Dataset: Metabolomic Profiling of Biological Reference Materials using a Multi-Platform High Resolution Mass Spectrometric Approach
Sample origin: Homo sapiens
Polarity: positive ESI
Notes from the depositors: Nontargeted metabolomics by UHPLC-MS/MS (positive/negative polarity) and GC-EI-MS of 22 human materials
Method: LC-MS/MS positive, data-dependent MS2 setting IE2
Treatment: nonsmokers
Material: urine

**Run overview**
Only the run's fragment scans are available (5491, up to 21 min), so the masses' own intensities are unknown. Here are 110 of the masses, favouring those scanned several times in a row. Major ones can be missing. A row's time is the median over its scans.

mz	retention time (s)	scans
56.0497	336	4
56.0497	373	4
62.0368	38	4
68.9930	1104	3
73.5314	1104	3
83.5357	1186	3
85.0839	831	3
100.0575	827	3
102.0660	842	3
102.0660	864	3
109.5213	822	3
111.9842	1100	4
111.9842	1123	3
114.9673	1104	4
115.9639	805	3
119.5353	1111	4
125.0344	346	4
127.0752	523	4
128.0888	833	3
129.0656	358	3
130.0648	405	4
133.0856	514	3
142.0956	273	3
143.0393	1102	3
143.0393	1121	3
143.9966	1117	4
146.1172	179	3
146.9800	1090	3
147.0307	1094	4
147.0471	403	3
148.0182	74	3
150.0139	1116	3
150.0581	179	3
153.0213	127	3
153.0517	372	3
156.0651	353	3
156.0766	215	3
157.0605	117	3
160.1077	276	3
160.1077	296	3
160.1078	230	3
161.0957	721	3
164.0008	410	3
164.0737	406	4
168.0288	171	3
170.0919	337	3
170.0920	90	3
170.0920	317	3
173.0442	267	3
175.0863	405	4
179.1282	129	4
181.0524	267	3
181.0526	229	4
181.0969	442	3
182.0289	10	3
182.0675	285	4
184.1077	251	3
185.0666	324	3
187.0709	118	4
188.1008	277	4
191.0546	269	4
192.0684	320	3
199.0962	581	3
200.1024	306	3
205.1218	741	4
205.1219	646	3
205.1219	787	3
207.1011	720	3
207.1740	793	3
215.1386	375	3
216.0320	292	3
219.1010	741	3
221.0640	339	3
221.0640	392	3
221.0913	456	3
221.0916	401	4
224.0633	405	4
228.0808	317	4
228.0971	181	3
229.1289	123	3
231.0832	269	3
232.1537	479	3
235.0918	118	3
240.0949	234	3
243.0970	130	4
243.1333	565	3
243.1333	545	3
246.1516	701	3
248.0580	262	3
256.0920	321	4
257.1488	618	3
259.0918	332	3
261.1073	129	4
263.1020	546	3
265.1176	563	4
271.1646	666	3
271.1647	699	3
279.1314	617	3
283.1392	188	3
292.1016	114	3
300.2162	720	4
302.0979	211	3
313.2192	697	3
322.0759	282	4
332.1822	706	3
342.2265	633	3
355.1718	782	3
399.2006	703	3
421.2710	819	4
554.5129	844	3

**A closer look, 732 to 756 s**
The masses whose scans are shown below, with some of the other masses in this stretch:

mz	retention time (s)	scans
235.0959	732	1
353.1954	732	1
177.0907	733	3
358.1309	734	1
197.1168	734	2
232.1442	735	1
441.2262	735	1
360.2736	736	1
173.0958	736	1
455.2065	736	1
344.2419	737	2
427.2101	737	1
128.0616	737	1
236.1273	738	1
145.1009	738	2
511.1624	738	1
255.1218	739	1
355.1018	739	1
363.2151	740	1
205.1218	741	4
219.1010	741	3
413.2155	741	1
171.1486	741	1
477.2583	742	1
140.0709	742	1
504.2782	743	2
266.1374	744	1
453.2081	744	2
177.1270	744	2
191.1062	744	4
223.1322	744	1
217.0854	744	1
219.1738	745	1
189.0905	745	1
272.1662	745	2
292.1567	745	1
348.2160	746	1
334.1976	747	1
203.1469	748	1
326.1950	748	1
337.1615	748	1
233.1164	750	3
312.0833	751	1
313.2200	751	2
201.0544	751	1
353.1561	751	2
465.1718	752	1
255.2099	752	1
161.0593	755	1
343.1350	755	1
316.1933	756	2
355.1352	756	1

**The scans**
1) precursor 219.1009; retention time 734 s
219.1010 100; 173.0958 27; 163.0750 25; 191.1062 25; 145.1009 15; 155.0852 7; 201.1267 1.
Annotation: Composition C13H15O3+; not identified further. Confidence 1.00. Likely class: Phenylpropanoic acids.
Assigned peaks: m/z 145.1009 C11H13+ (C2H2O3 lost); m/z 155.0852 C12H11+ (CH2O2 + H2O lost); m/z 163.0750 C10H11O2+ (C3H4O lost); m/z 173.0958 C12H13O+ (CH2O2 lost); m/z 191.1062 C12H15O2+ (CO lost); m/z 219.1010 C13H15O3+ precursor

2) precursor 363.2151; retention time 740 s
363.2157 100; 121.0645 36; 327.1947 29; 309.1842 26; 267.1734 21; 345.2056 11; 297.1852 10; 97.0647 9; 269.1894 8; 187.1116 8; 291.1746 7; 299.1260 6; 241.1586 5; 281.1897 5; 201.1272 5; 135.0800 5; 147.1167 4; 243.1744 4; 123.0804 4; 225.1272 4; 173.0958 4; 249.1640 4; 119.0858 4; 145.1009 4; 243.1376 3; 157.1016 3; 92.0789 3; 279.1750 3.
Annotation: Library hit: Hydrocortisone; C21H30O5; [M+H]+; CC12CCC(=O)C=C1CCC1C2C(O)CC2(C)C1CCC2(O)C(=O)CO. No standard was run, so an isomer is possible. Belongs to Lipids and lipid-like molecules > Steroids and steroid derivatives.
Assigned peaks: m/z 97.0647 C6H9O+; m/z 119.0858 C9H11+; m/z 121.0645 C8H9O+; m/z 123.0804 C8H11O+; m/z 135.0800 C9H11O+; m/z 145.1009 C11H13+; m/z 147.1167 C11H15+; m/z 157.1016 C12H13+; m/z 173.0958 C12H13O+ (C9H18O4 lost); m/z 187.1116 C13H15O+ (C8H16O4 lost); m/z 201.1272 C14H17O+ (C7H14O4 lost); m/z 241.1586 C17H21O+ (C4H10O4 lost); m/z 243.1744 C17H23O+ (C4H8O4 lost); m/z 249.1640 C19H21+; m/z 267.1734 C19H23O+; m/z 269.1894 C19H25O+ (C2H6O4 lost); m/z 281.1897 C20H25O+; m/z 291.1746 C21H23O+; m/z 297.1852 C20H25O2+; m/z 309.1842 C21H25O2+ (3 H2O lost); m/z 327.1947 C21H27O3+ (2 H2O lost); m/z 345.2056 C21H29O4+ (H2O lost); m/z 363.2157 C21H31O5+ precursor

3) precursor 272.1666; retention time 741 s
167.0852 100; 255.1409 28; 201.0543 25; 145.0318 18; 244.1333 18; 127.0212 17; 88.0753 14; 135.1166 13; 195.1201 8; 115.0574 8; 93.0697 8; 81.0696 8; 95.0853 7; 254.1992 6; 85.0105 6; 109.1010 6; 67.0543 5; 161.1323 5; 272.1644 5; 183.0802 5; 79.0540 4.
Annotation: Losses from the precursor: NH3 to 255.1409. Fragments with one fitting formula: 135.1166 C10H15+, 109.1010 C8H13+, 95.0853 C7H11+, 93.0697 C7H9+, 88.0753 C4H10NO+, 81.0696 C6H9+, 67.0543 C5H7+. No formula scored well. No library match.

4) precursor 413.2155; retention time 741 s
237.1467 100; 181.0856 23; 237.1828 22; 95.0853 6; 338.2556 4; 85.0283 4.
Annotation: Losses from the precursor: C6H8O6 to 237.1828. Fragments with one fitting formula: 95.0853 C7H11+. No formula scored well. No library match.

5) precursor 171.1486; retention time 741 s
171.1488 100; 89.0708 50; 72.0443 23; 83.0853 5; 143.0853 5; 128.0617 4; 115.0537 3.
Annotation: Likely formula C9H18N2O ([M+H]+, ion C9H19N2O+). Confidence 0.91.
Candidates for C9H18N2O [M+H]+, with the chance of each: 3-Cyclohexyl-1,1-dimethylurea, CN(C)C(=O)NC1CCCCC1, p=0.37; not listed, p=0.63
Assigned peaks: m/z 72.0443 C3H6NO+ (C6H13N lost); m/z 83.0853 C6H11+ (C3H8N2O lost); m/z 89.0708 C3H9N2O+ (C6H10 lost); m/z 171.1488 C9H19N2O+ precursor

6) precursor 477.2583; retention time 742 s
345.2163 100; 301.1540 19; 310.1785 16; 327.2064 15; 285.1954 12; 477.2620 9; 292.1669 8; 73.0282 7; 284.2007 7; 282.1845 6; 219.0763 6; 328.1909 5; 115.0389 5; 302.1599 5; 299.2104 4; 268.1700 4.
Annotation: Likely formula C25H36N2O7 ([M+H]+, ion C25H37N2O7+). Confidence 0.84.
Assigned peaks: m/z 73.0282 C3H5O2+; m/z 115.0389 C5H7O3+; m/z 219.0763 C11H11N2O3+; m/z 268.1700 C18H22NO+; m/z 282.1845 C19H24NO+ (C6H13NO6 lost); m/z 284.2007 C19H26NO+ (C6H11NO6 lost); m/z 285.1954 C18H25N2O+ (C7H12O6 lost); m/z 299.2104 C19H27N2O+ (C6H10O6 lost); m/z 301.1540 C17H21N2O3+ (C8H16O4 lost); m/z 327.2064 C20H27N2O2+ (C5H10O5 lost); m/z 328.1909 C20H26NO3+ (C5H11NO4 lost); m/z 345.2163 C20H29N2O3+ (C5H8O4 lost); m/z 477.2620 C25H37N2O7+ precursor

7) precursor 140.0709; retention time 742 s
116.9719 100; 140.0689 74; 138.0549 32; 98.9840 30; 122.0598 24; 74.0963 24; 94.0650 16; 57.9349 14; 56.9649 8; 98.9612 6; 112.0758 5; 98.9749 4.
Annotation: Composition C7H10NO2+; not identified further. Much of the strong signal is not assigned to this ion.

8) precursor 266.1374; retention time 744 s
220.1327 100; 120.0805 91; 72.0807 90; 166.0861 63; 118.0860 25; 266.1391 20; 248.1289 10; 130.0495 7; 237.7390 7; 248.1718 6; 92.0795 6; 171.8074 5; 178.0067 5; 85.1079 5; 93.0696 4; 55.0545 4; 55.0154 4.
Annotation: Composition C14H20NO4+; not identified further. Confidence 0.99. Likely class: Carboxylic acids and derivatives.
Assigned peaks: m/z 55.0545 C4H7+; m/z 72.0807 C4H10N+ (C10H10O4 lost); m/z 93.0696 C7H9+ (C7H11NO4 lost); m/z 118.0860 C5H12NO2+ (C9H8O2 lost); m/z 120.0805 C8H10N+ (C6H10O4 lost); m/z 130.0495 C5H8NO3+ (C9H12O lost); m/z 166.0861 C9H12NO2+ (C5H8O2 lost); m/z 220.1327 C13H18NO2+ (CH2O2 lost); m/z 266.1391 C14H20NO4+ precursor

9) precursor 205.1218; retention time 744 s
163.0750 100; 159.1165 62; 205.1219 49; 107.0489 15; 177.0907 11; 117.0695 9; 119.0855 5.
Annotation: Composition C13H17O2+; not identified further. Confidence 1.00. Likely class: Phenylpropanoic acids.
Assigned peaks: m/z 107.0489 C7H7O+ (C6H10O lost); m/z 117.0695 C9H9+ (C4H8O2 lost); m/z 119.0855 C9H11+ (C4H6O2 lost); m/z 159.1165 C12H15+ (CH2O2 lost); m/z 163.0750 C10H11O2+ (C3H6 lost); m/z 177.0907 C11H13O2+ (C2H4 lost); m/z 205.1219 C13H17O2+ precursor

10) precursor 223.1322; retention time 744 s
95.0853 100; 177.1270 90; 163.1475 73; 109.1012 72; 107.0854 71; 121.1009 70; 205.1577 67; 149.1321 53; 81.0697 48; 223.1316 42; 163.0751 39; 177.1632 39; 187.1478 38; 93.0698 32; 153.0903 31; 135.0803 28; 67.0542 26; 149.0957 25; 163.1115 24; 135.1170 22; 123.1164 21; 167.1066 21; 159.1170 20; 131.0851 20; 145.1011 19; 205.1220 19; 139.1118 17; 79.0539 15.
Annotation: Composition C13H19O3+; not identified further. Another ion of the same compound would help confirm this. Confidence 0.97.
Assigned peaks: m/z 67.0542 C5H7+ (C8H12O3 lost); m/z 79.0539 C6H7+ (C7H12O3 lost); m/z 81.0697 C6H9+ (C7H10O3 lost); m/z 93.0698 C7H9+ (C6H10O3 lost); m/z 95.0853 C7H11+ (C6H8O3 lost); m/z 107.0854 C8H11+ (C5H8O3 lost); m/z 109.1012 C8H13+ (C5H6O3 lost); m/z 121.1009 C9H13+ (C4H6O3 lost); m/z 123.1164 C9H15+ (C4H4O3 lost); m/z 131.0851 C10H11+ (C3H8O3 lost); m/z 135.0803 C9H11O+ (C4H8O2 lost); m/z 135.1170 C10H15+ (C3H4O3 lost); m/z 139.1118 C9H15O+ (C4H4O2 lost); m/z 145.1011 C11H13+ (C2H6O3 lost); m/z 149.0957 C10H13O+ (C3H6O2 lost); m/z 149.1321 C11H17+ (C2H2O3 lost); m/z 153.0903 C9H13O2+ (C4H6O lost); m/z 159.1170 C12H15+ (CH2O2 + H2O lost); m/z 163.0751 C10H11O2+ (C3H8O lost); m/z 163.1115 C11H15O+ (C2H4O2 lost); m/z 167.1066 C10H15O2+ (C3H4O lost); m/z 177.1270 C12H17O+ (CH2O2 lost); m/z 205.1220 C13H17O2+ (H2O lost); m/z 223.1316 C13H19O3+ precursor

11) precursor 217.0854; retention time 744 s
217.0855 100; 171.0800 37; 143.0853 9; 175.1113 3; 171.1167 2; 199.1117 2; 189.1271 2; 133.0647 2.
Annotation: Composition C13H13O3+; not identified further. Confidence 1.00.
Assigned peaks: m/z 133.0647 C9H9O+ (C4H4O2 lost); m/z 143.0853 C11H11+ (C2H2O3 lost); m/z 171.0800 C12H11O+ (CH2O2 lost); m/z 217.0855 C13H13O3+ precursor

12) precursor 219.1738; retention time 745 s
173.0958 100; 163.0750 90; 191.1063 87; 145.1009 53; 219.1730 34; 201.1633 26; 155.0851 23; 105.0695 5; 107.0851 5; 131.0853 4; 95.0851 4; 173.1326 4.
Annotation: Composition C15H23O+; not identified further.

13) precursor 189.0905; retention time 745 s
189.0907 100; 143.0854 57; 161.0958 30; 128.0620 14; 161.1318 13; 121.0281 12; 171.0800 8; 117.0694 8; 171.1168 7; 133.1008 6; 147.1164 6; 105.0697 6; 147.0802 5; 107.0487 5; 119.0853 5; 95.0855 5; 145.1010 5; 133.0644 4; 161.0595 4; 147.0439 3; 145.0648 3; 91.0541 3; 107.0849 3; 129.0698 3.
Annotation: Composition C12H13O2+; not identified further. Confidence 1.00.
Assigned peaks: m/z 91.0541 C7H7+ (C5H6O2 lost); m/z 105.0697 C8H9+ (C4H4O2 lost); m/z 107.0487 C7H7O+ (C5H6O lost); m/z 107.0849 C8H11+ (C4H2O2 lost); m/z 117.0694 C9H9+ (C3H4O2 lost); m/z 119.0853 C9H11+ (C3H2O2 lost); m/z 121.0281 C7H5O2+ (C5H8 lost); m/z 128.0620 C10H8+•; m/z 129.0698 C10H9+ (C2H4O2 lost); m/z 133.0644 C9H9O+ (C3H4O lost); m/z 133.1008 C10H13+ (C2O2 lost); m/z 143.0854 C11H11+ (CH2O2 lost); m/z 145.0648 C10H9O+ (C2H4O lost); m/z 145.1010 C11H13+ (CO2 lost); m/z 147.0439 C9H7O2+ (C3H6 lost); m/z 147.0802 C10H11O+ (C2H2O lost); m/z 161.0595 C10H9O2+ (C2H4 lost); m/z 161.0958 C11H13O+ (CO lost); m/z 171.0800 C12H11O+ (H2O lost); m/z 189.0907 C12H13O2+ precursor

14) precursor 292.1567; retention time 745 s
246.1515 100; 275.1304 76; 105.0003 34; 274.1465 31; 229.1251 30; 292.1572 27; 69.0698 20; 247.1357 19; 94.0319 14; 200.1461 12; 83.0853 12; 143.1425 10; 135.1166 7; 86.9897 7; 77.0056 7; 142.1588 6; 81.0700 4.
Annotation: Likely formula C13H25NO4S ([M+H]+, ion C13H26NO4S+). Confidence 0.99. Likely class: Carboxylic acids and derivatives.
Candidates for C13H25NO4S [M+H]+, with the chance of each: CCCCCCCCC(SCC(N)C(=O)O)C(=O)O (in silico), p=0.11; not listed, p=0.89
Assigned peaks: m/z 69.0698 C5H9+; m/z 77.0056 C2H5OS+; m/z 81.0700 C6H9+; m/z 83.0853 C6H11+; m/z 86.9897 C3H3OS+; m/z 94.0319 C2H8NOS+ (C11H18O3 lost); m/z 105.0003 C3H5O2S+ (C10H21NO2 lost); m/z 135.1166 C10H15+; m/z 142.1588 C9H20N+ (C4H6O4S lost); m/z 143.1425 C9H19O+ (C4H7NO3S lost); m/z 200.1461 C11H22NS+ (C2H4O4 lost); m/z 229.1251 C12H21O2S+ (CH5NO2 lost); m/z 246.1515 C12H24NO2S+ (CH2O2 lost); m/z 247.1357 C12H23O3S+ (CH3NO lost); m/z 274.1465 C13H24NO3S+ (H2O lost); m/z 275.1304 C13H23O4S+ (NH3 lost); m/z 292.1572 C13H26NO4S+ precursor

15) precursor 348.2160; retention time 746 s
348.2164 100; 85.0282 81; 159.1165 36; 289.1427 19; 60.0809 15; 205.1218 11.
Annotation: Composition C20H30NO4+; not identified further. Confidence 1.00. Likely class: Fatty Acyls.
Assigned peaks: m/z 60.0809 C3H10N+; m/z 85.0282 C4H5O2+; m/z 159.1165 C12H15+ (C8H15NO4 lost); m/z 205.1218 C13H17O2+ (C7H13NO2 lost); m/z 289.1427 C17H21O4+ (C3H9N lost); m/z 348.2164 C20H30NO4+ precursor

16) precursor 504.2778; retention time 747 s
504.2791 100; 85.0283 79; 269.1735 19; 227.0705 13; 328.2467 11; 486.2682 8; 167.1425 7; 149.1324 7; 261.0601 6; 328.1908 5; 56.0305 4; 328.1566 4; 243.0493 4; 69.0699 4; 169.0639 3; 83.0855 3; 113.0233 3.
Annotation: Tentative composition C24H42NO10+. Confidence 0.58.
Assigned peaks: m/z 69.0699 C5H9+; m/z 83.0855 C6H11+; m/z 85.0283 C4H5O2+; m/z 113.0233 C5H5O3+; m/z 149.1324 C11H17+; m/z 167.1425 C11H19O+; m/z 169.0639 C12H9O+; m/z 227.0705 C14H11O3+; m/z 243.0493 C10H11O7+; m/z 261.0601 C10H13O8+; m/z 269.1735 C15H25O4+; m/z 328.2467 C18H34NO4+ (C6H8O6 lost); m/z 486.2682 C24H40NO9+ (H2O lost); m/z 504.2791 C24H42NO10+ precursor

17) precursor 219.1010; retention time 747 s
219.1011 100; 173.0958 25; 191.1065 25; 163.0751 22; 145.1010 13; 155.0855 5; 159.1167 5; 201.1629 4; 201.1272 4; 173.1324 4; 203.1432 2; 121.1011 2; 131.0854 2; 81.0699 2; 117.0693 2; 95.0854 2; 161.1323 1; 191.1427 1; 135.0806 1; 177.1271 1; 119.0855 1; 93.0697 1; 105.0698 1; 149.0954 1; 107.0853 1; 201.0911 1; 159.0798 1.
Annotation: Composition C13H15O3+; not identified further. Confidence 1.00. Likely class: Phenylpropanoic acids.
Assigned peaks: m/z 81.0699 C6H9+ (C7H6O3 lost); m/z 93.0697 C7H9+ (C6H6O3 lost); m/z 95.0854 C7H11+ (C6H4O3 lost); m/z 105.0698 C8H9+ (C5H6O3 lost); m/z 107.0853 C8H11+ (C5H4O3 lost); m/z 117.0693 C9H9+ (C4H6O3 lost); m/z 119.0855 C9H11+ (C4H4O3 lost); m/z 121.1011 C9H13+ (C4H2O3 lost); m/z 131.0854 C10H11+ (C3H4O3 lost); m/z 135.0806 C9H11O+ (C4H4O2 lost); m/z 145.1010 C11H13+ (C2H2O3 lost); m/z 149.0954 C10H13O+ (C3H2O2 lost); m/z 155.0855 C12H11+ (CH2O2 + H2O lost); m/z 159.0798 C11H11O+ (C2H4O2 lost); m/z 163.0751 C10H11O2+ (C3H4O lost); m/z 173.0958 C12H13O+ (CH2O2 lost); m/z 191.1065 C12H15O2+ (CO lost); m/z 201.0911 C13H13O2+ (H2O lost); m/z 219.1011 C13H15O3+ precursor

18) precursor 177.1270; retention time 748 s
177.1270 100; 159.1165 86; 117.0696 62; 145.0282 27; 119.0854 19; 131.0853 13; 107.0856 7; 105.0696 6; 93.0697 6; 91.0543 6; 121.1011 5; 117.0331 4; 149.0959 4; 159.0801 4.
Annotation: Composition C12H17O+; not identified further. Confidence 1.00.
Assigned peaks: m/z 91.0543 C7H7+ (C5H10O lost); m/z 93.0697 C7H9+ (C5H8O lost); m/z 105.0696 C8H9+ (C4H8O lost); m/z 107.0856 C8H11+ (C4H6O lost); m/z 117.0696 C9H9+ (C3H8O lost); m/z 119.0854 C9H11+ (C3H6O lost); m/z 121.1011 C9H13+ (C3H4O lost); m/z 131.0853 C10H11+ (C2H6O lost); m/z 149.0959 C10H13O+ (C2H4 lost); m/z 159.1165 C12H15+ (H2O lost); m/z 177.1270 C12H17O+ precursor

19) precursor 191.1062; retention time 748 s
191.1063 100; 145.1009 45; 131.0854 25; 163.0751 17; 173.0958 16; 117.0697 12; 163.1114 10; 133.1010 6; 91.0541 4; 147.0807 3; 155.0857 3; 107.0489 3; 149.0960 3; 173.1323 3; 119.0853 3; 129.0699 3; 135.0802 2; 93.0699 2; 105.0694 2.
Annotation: Composition C12H15O2+; not identified further. May be an in-source fragment. Confidence 1.00.
Assigned peaks: m/z 91.0541 C7H7+ (C5H8O2 lost); m/z 93.0699 C7H9+ (C5H6O2 lost); m/z 105.0694 C8H9+ (C4H6O2 lost); m/z 107.0489 C7H7O+ (C5H8O lost); m/z 117.0697 C9H9+ (C3H6O2 lost); m/z 119.0853 C9H11+ (C3H4O2 lost); m/z 129.0699 C10H9+ (C2H6O2 lost); m/z 131.0854 C10H11+ (C2H4O2 lost); m/z 133.1010 C10H13+ (C2H2O2 lost); m/z 135.0802 C9H11O+ (C3H4O lost); m/z 145.1009 C11H13+ (CH2O2 lost); m/z 147.0807 C10H11O+ (C2H4O lost); m/z 149.0960 C10H13O+ (C2H2O lost); m/z 155.0857 C12H11+ (2 H2O lost); m/z 163.0751 C10H11O2+ (C2H4 lost); m/z 163.1114 C11H15O+ (CO lost); m/z 173.0958 C12H13O+ (H2O lost); m/z 191.1063 C12H15O2+ precursor

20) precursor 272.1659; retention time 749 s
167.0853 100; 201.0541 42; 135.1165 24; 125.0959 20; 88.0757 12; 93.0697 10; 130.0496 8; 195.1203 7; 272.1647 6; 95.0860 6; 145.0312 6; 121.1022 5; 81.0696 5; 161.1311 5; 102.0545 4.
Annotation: Likely formula C17H21NO2 ([M+H]+, ion C17H22NO2+). Confidence 0.74.
Candidates for C17H21NO2 [M+H]+, with the chance of each: Diphenhydramine-N-oxide, C[N+](C)([O-])CCOC(c1ccccc1)c1ccccc1, p=0.31; not listed, p=0.69
Assigned peaks: m/z 81.0696 C6H9+ (C11H13NO2 lost); m/z 88.0757 C4H10NO+ (C13H12O lost); m/z 93.0697 C7H9+ (C10H13NO2 lost); m/z 95.0860 C7H11+ (C10H11NO2 lost); m/z 102.0545 C4H8NO2+ (C13H14 lost); m/z 125.0959 C8H13O+ (C9H9NO lost); m/z 135.1165 C10H15+ (C7H7NO2 lost); m/z 167.0853 C13H11+ (C4H11NO2 lost); m/z 272.1647 C17H22NO2+ precursor

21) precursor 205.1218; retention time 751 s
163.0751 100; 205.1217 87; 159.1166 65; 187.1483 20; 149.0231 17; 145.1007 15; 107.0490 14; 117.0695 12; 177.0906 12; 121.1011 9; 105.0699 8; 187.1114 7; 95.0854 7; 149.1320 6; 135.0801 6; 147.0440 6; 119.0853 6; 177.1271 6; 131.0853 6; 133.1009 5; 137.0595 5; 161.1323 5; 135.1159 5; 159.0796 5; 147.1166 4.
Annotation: Composition C13H17O2+; not identified further. Confidence 1.00. Likely class: Phenylpropanoic acids.
Assigned peaks: m/z 95.0854 C7H11+ (C6H6O2 lost); m/z 105.0699 C8H9+ (C5H8O2 lost); m/z 107.0490 C7H7O+ (C6H10O lost); m/z 117.0695 C9H9+ (C4H8O2 lost); m/z 119.0853 C9H11+ (C4H6O2 lost); m/z 121.1011 C9H13+ (C4H4O2 lost); m/z 131.0853 C10H11+ (C3H6O2 lost); m/z 133.1009 C10H13+ (C3H4O2 lost); m/z 135.0801 C9H11O+ (C4H6O lost); m/z 135.1159 C10H15+ (C3H2O2 lost); m/z 137.0595 C8H9O2+ (C5H8 lost); m/z 145.1007 C11H13+ (C2H4O2 lost); m/z 147.0440 C9H7O2+ (C4H10 lost); m/z 147.1166 C11H15+ (C2H2O2 lost); m/z 149.1320 C11H17+ (C2O2 lost); m/z 159.0796 C11H11O+ (C2H6O lost); m/z 159.1166 C12H15+ (CH2O2 lost); m/z 161.1323 C12H17+ (CO2 lost); m/z 163.0751 C10H11O2+ (C3H6 lost); m/z 177.0906 C11H13O2+ (C2H4 lost); m/z 177.1271 C12H17O+ (CO lost); m/z 187.1114 C13H15O+ (H2O lost); m/z 205.1217 C13H17O2+ precursor

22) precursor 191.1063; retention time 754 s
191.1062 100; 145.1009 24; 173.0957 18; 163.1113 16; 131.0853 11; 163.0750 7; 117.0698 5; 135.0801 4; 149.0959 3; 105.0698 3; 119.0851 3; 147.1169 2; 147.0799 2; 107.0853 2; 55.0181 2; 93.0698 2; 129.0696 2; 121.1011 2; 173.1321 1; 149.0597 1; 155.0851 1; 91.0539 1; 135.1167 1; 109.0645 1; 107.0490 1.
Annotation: Composition C12H15O2+; not identified further. Confidence 1.00.
Assigned peaks: m/z 55.0181 C3H3O+ (C9H12O lost); m/z 91.0539 C7H7+ (C5H8O2 lost); m/z 93.0698 C7H9+ (C5H6O2 lost); m/z 105.0698 C8H9+ (C4H6O2 lost); m/z 107.0490 C7H7O+ (C5H8O lost); m/z 107.0853 C8H11+ (C4H4O2 lost); m/z 109.0645 C7H9O+ (C5H6O lost); m/z 117.0698 C9H9+ (C3H6O2 lost); m/z 119.0851 C9H11+ (C3H4O2 lost); m/z 121.1011 C9H13+ (C3H2O2 lost); m/z 129.0696 C10H9+ (C2H6O2 lost); m/z 131.0853 C10H11+ (C2H4O2 lost); m/z 135.0801 C9H11O+ (C3H4O lost); m/z 135.1167 C10H15+ (C2O2 lost); m/z 145.1009 C11H13+ (CH2O2 lost); m/z 147.0799 C10H11O+ (C2H4O lost); m/z 147.1169 C11H15+ (CO2 lost); m/z 149.0597 C9H9O2+ (C3H6 lost); m/z 149.0959 C10H13O+ (C2H2O lost); m/z 155.0851 C12H11+ (2 H2O lost); m/z 163.0750 C10H11O2+ (C2H4 lost); m/z 163.1113 C11H15O+ (CO lost); m/z 173.0957 C12H13O+ (H2O lost); m/z 191.1062 C12H15O2+ precursor

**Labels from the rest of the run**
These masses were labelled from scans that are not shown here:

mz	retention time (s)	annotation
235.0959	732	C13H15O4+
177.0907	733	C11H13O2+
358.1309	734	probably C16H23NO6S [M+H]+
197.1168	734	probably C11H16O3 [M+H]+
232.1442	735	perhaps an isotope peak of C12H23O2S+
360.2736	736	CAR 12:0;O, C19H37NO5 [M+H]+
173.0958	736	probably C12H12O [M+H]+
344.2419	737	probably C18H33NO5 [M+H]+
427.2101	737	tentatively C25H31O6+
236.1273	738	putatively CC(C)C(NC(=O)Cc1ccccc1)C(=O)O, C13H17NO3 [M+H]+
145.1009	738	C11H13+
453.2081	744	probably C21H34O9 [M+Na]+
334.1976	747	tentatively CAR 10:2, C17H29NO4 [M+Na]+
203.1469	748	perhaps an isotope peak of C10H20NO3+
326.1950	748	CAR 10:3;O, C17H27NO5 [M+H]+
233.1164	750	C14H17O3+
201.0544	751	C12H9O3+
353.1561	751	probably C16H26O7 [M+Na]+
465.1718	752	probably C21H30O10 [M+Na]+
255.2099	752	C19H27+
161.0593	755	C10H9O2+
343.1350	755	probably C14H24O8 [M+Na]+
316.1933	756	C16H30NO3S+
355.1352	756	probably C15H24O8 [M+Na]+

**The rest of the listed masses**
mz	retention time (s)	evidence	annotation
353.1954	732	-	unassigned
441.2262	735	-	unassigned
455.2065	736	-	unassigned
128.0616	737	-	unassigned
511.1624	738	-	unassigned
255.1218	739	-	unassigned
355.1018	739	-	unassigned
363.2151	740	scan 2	putatively Hydrocortisone, C21H30O5 [M+H]+
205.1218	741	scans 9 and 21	C13H17O2+
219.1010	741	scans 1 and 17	C13H15O3+
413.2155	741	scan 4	unassigned
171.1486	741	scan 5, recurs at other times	probably C9H18N2O [M+H]+ (perhaps background, or a peak's tail)
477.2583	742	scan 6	probably C25H36N2O7 [M+H]+
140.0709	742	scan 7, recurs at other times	probably C7H10NO2+ (the spectrum may be mixed) (perhaps background, or a peak's tail)
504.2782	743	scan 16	tentatively C24H42NO10+
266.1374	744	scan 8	C14H20NO4+
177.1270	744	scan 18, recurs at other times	C12H17O+ (perhaps background, or a peak's tail)
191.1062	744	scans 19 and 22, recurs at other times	C12H15O2+ (perhaps background, or a peak's tail)
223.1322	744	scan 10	probably C13H19O3+
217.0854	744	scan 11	C13H13O3+
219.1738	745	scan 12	probably C15H23O+
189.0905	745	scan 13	C12H13O2+
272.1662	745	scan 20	probably C17H21NO2 [M+H]+
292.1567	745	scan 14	probably C13H25NO4S [M+H]+
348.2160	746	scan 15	C20H30NO4+
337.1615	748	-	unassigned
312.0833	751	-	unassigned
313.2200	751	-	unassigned